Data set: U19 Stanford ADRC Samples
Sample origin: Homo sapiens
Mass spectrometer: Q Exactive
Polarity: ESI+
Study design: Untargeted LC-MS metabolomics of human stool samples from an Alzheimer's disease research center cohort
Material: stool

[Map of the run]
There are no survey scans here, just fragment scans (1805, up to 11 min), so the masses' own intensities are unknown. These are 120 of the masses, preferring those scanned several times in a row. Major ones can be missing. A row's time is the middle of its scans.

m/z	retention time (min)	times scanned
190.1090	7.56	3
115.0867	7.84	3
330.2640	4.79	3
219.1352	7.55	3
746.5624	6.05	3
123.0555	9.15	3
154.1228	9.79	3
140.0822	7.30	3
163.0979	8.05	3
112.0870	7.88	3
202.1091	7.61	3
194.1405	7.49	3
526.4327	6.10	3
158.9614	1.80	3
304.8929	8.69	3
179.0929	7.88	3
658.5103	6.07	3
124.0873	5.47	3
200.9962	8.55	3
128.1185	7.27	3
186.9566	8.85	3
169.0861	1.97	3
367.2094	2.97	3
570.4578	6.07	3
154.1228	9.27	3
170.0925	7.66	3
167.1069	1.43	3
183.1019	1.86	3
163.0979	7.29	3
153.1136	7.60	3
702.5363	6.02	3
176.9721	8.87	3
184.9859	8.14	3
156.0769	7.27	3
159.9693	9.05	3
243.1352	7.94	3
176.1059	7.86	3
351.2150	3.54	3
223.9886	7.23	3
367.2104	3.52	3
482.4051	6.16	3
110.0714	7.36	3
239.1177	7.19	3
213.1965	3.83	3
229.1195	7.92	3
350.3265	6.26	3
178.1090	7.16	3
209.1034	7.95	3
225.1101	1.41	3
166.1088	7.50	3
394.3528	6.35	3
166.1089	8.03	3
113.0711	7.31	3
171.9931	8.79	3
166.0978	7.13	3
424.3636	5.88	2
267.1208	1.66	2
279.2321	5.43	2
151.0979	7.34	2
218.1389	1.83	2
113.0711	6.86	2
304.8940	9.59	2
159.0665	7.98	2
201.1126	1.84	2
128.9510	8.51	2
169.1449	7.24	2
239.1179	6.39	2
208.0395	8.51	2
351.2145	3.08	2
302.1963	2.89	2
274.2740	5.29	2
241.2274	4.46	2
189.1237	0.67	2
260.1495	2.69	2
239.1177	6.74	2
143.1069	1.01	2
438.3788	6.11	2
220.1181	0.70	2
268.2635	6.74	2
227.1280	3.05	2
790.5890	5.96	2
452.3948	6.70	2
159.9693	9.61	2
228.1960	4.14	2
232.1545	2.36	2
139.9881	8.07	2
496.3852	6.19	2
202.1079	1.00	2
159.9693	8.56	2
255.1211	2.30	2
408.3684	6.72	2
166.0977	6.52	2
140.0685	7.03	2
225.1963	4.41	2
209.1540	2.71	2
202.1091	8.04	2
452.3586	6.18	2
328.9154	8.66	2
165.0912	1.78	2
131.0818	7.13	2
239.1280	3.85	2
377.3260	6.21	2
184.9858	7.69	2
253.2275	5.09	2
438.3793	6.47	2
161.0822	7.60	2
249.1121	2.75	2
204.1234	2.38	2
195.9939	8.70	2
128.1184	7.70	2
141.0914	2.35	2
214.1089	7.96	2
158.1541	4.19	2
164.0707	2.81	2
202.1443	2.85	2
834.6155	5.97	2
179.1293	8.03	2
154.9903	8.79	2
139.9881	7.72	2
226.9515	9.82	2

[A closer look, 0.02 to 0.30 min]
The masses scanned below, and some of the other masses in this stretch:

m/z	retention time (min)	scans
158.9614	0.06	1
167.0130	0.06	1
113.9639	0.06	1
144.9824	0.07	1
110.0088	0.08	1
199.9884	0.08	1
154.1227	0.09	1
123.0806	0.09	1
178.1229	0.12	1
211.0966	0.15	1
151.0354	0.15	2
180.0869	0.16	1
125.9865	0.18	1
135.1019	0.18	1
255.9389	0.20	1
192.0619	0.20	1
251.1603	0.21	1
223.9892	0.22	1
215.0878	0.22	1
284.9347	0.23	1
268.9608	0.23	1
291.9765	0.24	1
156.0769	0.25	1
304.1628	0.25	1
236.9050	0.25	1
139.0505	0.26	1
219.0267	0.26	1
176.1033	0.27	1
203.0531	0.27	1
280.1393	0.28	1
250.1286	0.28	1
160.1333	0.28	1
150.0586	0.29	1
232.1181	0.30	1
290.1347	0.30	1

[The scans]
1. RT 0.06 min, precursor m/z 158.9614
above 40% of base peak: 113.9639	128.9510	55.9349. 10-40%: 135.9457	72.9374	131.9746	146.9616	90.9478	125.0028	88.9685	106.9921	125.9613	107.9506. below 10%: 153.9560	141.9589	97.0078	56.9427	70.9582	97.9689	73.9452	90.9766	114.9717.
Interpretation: Likely salt cluster ion.

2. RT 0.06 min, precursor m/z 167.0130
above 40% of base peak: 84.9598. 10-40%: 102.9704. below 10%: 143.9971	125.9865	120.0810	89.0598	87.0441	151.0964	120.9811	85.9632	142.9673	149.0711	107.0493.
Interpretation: Likely inorganic or metal-containing ion.

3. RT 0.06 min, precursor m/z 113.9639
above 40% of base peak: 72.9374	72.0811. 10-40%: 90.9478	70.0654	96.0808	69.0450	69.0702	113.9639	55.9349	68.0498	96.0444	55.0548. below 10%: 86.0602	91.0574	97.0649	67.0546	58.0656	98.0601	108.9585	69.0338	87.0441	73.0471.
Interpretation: Likely iron adduct ion: FeC2H4NO+. This scan alone may not settle the call.

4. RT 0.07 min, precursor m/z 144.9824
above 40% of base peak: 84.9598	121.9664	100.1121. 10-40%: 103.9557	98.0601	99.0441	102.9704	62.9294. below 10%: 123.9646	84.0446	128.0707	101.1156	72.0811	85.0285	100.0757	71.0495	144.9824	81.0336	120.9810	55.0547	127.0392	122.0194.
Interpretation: Likely inorganic or metal-containing ion.

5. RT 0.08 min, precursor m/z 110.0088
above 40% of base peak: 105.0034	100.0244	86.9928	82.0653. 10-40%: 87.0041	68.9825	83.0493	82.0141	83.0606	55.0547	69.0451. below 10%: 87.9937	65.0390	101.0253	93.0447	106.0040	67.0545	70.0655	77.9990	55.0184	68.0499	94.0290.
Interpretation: Likely magnesium adduct ion: MgC3H4NO2+.

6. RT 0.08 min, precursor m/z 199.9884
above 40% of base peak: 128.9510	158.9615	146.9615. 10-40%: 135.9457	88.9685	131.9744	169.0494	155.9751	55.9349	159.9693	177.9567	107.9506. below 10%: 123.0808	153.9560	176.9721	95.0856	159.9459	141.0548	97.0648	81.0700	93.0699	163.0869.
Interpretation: Likely inorganic or metal-containing ion.

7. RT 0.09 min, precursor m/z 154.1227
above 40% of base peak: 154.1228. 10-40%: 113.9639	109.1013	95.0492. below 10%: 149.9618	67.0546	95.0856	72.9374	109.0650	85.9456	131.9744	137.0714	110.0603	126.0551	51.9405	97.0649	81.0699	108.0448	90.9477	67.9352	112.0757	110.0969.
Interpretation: Ion formula probably C9H16NO+.

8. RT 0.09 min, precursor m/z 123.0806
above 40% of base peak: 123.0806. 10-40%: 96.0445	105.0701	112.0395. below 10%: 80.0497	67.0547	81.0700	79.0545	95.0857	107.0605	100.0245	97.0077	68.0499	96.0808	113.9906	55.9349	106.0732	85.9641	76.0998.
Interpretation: Composition C8H11O+; not identified further.

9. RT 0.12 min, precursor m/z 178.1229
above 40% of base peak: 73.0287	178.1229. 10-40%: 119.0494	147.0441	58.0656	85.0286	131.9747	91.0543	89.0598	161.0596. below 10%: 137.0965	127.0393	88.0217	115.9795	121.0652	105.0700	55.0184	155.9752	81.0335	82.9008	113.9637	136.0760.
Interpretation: Ion formula probably C11H16NO+. Much of the strong signal is not assigned to this ion.

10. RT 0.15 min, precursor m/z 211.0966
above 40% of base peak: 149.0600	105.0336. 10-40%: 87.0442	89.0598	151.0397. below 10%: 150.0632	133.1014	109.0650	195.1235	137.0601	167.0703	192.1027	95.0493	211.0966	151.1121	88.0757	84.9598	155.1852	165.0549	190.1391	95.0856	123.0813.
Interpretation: Likely 2-(2-Hydroxyethoxy)ethyl benzoate, O=C(OCCOCCO)c1ccccc1 (C11H14O4, [M+H]+). Class: Benzene and substituted derivatives.
Chance of each structure for C11H14O4 [M+H]+: 2-(2-Hydroxyethoxy)ethyl benzoate, O=C(OCCOCCO)c1ccccc1 0.72; something else 0.28
Fragment ions: 87.0442 C4H7O2+; 89.0598 C4H9O2+; 95.0493 C6H7O+; 95.0856 C7H11+; 105.0336 C7H5O+ benzoyl; 109.0650 C7H9O+; 123.0813 C8H11O+ (C3H4O3 lost); 133.1014 C10H13+ (CH2O4 lost); 137.0601 C8H9O2+ (C3H6O2 lost); 149.0600 C9H9O2+ (C2H6O2 lost); 151.0397 C8H7O3+ (C3H8O lost); 165.0549 C9H9O3+ (C2H6O lost); 167.0703 C9H11O3+ (C2H4O lost); 211.0966 C11H15O4+ (precursor)

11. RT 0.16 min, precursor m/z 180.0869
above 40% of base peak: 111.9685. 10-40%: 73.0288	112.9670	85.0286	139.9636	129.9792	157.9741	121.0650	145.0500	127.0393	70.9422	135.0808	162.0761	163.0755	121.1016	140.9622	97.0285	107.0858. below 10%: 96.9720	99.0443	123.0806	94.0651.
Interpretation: Ion C6H14NO5+, likely [M+NH4]+ of C6H10O5; structure open. Much of the strong signal is not assigned to this ion.

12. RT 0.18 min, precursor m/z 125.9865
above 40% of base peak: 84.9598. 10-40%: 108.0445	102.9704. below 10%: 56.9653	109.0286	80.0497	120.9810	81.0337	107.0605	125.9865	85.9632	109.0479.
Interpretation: Likely calcium adduct ion: CaC3H4NO2+.

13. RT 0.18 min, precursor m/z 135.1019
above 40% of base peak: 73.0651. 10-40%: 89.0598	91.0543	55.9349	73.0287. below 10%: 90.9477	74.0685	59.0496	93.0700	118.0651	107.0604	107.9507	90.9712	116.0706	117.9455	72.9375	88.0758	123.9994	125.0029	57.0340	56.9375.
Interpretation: [M+H]+ of C6H14O3; best candidate, uncertain: 2-(2-Ethoxyethoxy)ethanol, CCOCCOCCO. Class: Organooxygen compounds.
Chance of each structure for C6H14O3 [M+H]+: 2-(2-Ethoxyethoxy)ethanol, CCOCCOCCO 0.51; something else 0.49
Fragment ions: 59.0496 C3H7O+ (C3H8O2 lost); 73.0287 C3H5O2+; 73.0651 C4H9O+ (C2H6O2 lost); 89.0598 C4H9O2+ (C2H6O lost)

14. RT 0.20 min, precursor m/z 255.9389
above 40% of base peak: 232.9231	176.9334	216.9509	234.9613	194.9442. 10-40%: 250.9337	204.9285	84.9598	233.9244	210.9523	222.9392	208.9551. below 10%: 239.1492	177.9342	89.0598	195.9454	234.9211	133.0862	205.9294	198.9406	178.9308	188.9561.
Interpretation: Likely inorganic or metal-containing ion.

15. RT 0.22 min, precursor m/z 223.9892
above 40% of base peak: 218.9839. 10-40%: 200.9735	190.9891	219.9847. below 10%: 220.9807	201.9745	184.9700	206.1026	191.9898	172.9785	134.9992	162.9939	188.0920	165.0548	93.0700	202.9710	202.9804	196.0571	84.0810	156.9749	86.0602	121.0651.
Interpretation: Likely metal adduct ion.

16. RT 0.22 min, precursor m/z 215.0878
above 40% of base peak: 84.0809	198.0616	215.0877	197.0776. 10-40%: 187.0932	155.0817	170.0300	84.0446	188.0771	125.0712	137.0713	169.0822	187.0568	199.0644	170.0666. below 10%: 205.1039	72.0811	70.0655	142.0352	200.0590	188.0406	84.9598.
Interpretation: Neutral losses: NH3 to 198.0616, H2O to 197.0776, CO to 187.0932, C2H7N to 170.0300.

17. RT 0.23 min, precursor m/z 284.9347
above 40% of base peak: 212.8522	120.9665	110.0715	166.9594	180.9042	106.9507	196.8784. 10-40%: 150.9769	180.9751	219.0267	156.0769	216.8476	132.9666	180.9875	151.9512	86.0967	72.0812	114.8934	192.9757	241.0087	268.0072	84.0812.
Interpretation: Likely inorganic or metal-containing ion.

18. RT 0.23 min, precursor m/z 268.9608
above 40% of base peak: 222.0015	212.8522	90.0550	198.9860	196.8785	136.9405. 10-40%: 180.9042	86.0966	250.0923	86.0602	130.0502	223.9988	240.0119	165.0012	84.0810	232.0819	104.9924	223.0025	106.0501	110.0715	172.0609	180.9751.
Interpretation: No confident match or formula.

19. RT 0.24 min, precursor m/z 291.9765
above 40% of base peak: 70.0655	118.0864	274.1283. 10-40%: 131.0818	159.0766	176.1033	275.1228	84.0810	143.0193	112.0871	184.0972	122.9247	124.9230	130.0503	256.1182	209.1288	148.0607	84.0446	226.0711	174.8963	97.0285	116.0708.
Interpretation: Small ions: 97.0285 C5H5O2+, 84.0810 C5H10N+, 84.0446 C4H6NO+, 70.0655 C4H8N+. Commonly read as 84.0810 (lysine or pipecolate immonium), 84.0446 (glutamate or glutamine fragment), 70.0655 (proline immonium), though other structures fit.

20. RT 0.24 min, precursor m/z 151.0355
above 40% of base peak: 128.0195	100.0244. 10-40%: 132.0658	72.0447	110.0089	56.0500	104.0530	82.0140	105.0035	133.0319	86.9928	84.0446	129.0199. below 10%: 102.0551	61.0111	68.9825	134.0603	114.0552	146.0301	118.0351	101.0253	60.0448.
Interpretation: Likely magnesium adduct ion: MgC5H7N2O2+. This scan alone may not settle the call.

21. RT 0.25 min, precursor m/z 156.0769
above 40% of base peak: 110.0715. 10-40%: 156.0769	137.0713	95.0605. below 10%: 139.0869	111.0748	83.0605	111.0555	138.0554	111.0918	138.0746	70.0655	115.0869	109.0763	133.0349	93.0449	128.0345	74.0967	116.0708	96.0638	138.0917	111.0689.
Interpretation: Likely histidine, NC(Cc1c[nH]cn1)C(=O)O (C6H9N3O2, [M+H]+). Class: Carboxylic acids and derivatives.
Chance of each structure for C6H9N3O2 [M+H]+: histidine, NC(Cc1c[nH]cn1)C(=O)O 0.83; something else 0.17
Fragment ions: 95.0605 C5H7N2+ (CH3NO2 lost); 110.0715 C5H8N3+ histidine immonium; 156.0769 C6H10N3O2+ (precursor)

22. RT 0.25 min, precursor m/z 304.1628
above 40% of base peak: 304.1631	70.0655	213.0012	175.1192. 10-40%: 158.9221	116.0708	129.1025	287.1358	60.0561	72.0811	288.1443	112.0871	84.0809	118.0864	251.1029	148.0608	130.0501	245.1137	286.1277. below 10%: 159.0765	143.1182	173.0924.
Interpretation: Neutral losses: NH3 to 287.1358, C5H7NO3 to 175.1192. Small ions: 173.0924 C7H13N2O3+, 159.0765 C6H11N2O3+, 143.1182 C7H15N2O+, 130.0501 C5H8NO3+, 129.1025 C6H13N2O+, 118.0864 C5H12NO2+, 116.0708 C5H10NO2+, 112.0871 C5H10N3+, 84.0809 C5H10N+, 72.0811 C4H10N+, 70.0655 C4H8N+. Commonly read as 84.0809 (lysine or pipecolate immonium), 70.0655 (proline immonium), though other structures fit.

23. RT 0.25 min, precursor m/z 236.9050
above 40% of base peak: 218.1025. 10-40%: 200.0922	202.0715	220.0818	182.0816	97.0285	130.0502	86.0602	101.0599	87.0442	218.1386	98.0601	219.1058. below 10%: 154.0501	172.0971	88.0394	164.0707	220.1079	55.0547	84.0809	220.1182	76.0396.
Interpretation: No confident match or formula.

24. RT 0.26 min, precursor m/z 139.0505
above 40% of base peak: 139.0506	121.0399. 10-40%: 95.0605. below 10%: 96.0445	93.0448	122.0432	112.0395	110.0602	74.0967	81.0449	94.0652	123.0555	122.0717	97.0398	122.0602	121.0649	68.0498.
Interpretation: [M+H]+, C6H6N2O2, O=C(O)C=Cc1c[nH]cn1, Urocanic acid [level 2]. Compound class: Organoheterocyclic compounds > Azoles.
Fragment ions: 93.0448 C5H5N2+ (CH2O2 lost); 95.0605 C5H7N2+ (CO2 lost); 97.0398 C4H5N2O+ (C2H2O lost); 121.0399 C6H5N2O+ (H2O lost); 139.0506 C6H7N2O2+ (precursor)

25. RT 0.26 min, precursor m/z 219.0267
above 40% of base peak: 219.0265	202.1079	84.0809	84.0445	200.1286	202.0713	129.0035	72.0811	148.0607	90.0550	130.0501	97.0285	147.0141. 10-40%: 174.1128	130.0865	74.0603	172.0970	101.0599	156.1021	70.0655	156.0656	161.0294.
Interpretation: Small ions: 130.0501 C5H8NO3+, 97.0285 C5H5O2+, 90.0550 C3H8NO2+, 84.0445 C4H6NO+, 74.0603 C3H8NO+, 70.0655 C4H8N+. Commonly read as 84.0445 (glutamate or glutamine fragment), 70.0655 (proline immonium), though other structures fit.

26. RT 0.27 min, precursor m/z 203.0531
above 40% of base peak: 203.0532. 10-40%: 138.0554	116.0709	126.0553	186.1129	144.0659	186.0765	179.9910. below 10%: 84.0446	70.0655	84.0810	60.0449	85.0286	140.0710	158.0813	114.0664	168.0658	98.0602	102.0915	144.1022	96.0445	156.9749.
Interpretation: Small ions: 138.0554 C7H8NO2+, 126.0553 C6H8NO2+, 98.0602 C5H8NO+, 96.0445 C5H6NO+, 84.0446 C4H6NO+, 60.0449 C2H6NO+. Commonly read as 84.0446 (glutamate or glutamine fragment), though other structures fit.

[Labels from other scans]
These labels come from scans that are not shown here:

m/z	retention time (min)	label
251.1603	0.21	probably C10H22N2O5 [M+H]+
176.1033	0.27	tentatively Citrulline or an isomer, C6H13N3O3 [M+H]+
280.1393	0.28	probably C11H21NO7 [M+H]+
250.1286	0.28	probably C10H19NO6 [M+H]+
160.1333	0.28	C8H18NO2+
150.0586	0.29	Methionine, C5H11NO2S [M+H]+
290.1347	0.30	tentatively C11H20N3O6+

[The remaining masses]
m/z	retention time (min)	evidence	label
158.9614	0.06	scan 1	probably a salt cluster ion
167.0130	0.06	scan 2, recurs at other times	probably an inorganic or metal-containing ion (perhaps background, or a peak's tail)
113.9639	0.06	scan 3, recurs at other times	probably an iron adduct ion (perhaps background, or a peak's tail)
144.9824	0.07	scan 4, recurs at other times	probably an inorganic or metal-containing ion (perhaps background, or a peak's tail)
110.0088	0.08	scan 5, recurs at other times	probably a magnesium adduct ion (perhaps background, or a peak's tail)
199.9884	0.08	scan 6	probably an inorganic or metal-containing ion
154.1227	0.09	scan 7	tentatively C9H16NO+
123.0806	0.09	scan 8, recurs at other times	probably C8H11O+ (perhaps background, or a peak's tail)
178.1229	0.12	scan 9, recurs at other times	tentatively C11H16NO+ (the spectrum may be mixed) (perhaps background, or a peak's tail)
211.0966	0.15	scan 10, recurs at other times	likely 2-(2-Hydroxyethoxy)ethyl benzoate, C11H14O4 [M+H]+, usually a lab contaminant (perhaps background, or a peak's tail)
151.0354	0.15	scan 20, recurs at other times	probably a magnesium adduct ion (perhaps background, or a peak's tail)
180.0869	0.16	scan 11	probably C6H10O5 [M+NH4]+ (the spectrum may be mixed)
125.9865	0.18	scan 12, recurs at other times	probably a calcium adduct ion (perhaps background, or a peak's tail)
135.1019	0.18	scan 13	tentatively 2-(2-Ethoxyethoxy)ethanol, C6H14O3 [M+H]+, usually a lab contaminant
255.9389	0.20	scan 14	probably an inorganic or metal-containing ion
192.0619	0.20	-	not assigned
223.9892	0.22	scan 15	probably a metal adduct ion
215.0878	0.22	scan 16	not assigned
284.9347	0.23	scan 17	probably an inorganic or metal-containing ion
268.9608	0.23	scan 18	not assigned
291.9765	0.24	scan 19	not assigned
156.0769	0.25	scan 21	likely histidine, C6H9N3O2 [M+H]+
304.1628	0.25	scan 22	not assigned
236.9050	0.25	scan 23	not assigned
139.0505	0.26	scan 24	putatively Urocanic acid, C6H6N2O2 [M+H]+
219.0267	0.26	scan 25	not assigned
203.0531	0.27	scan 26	not assigned
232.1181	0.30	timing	probably [M+H-H2O]+ of the molecule that gives 250.1286 (C10H19NO6)

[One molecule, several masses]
- At 0.28 min, 2 masses probably come from one molecule, C10H19NO6: 250.1286 [M+H]+ and 232.1181 [M+H-H2O]+.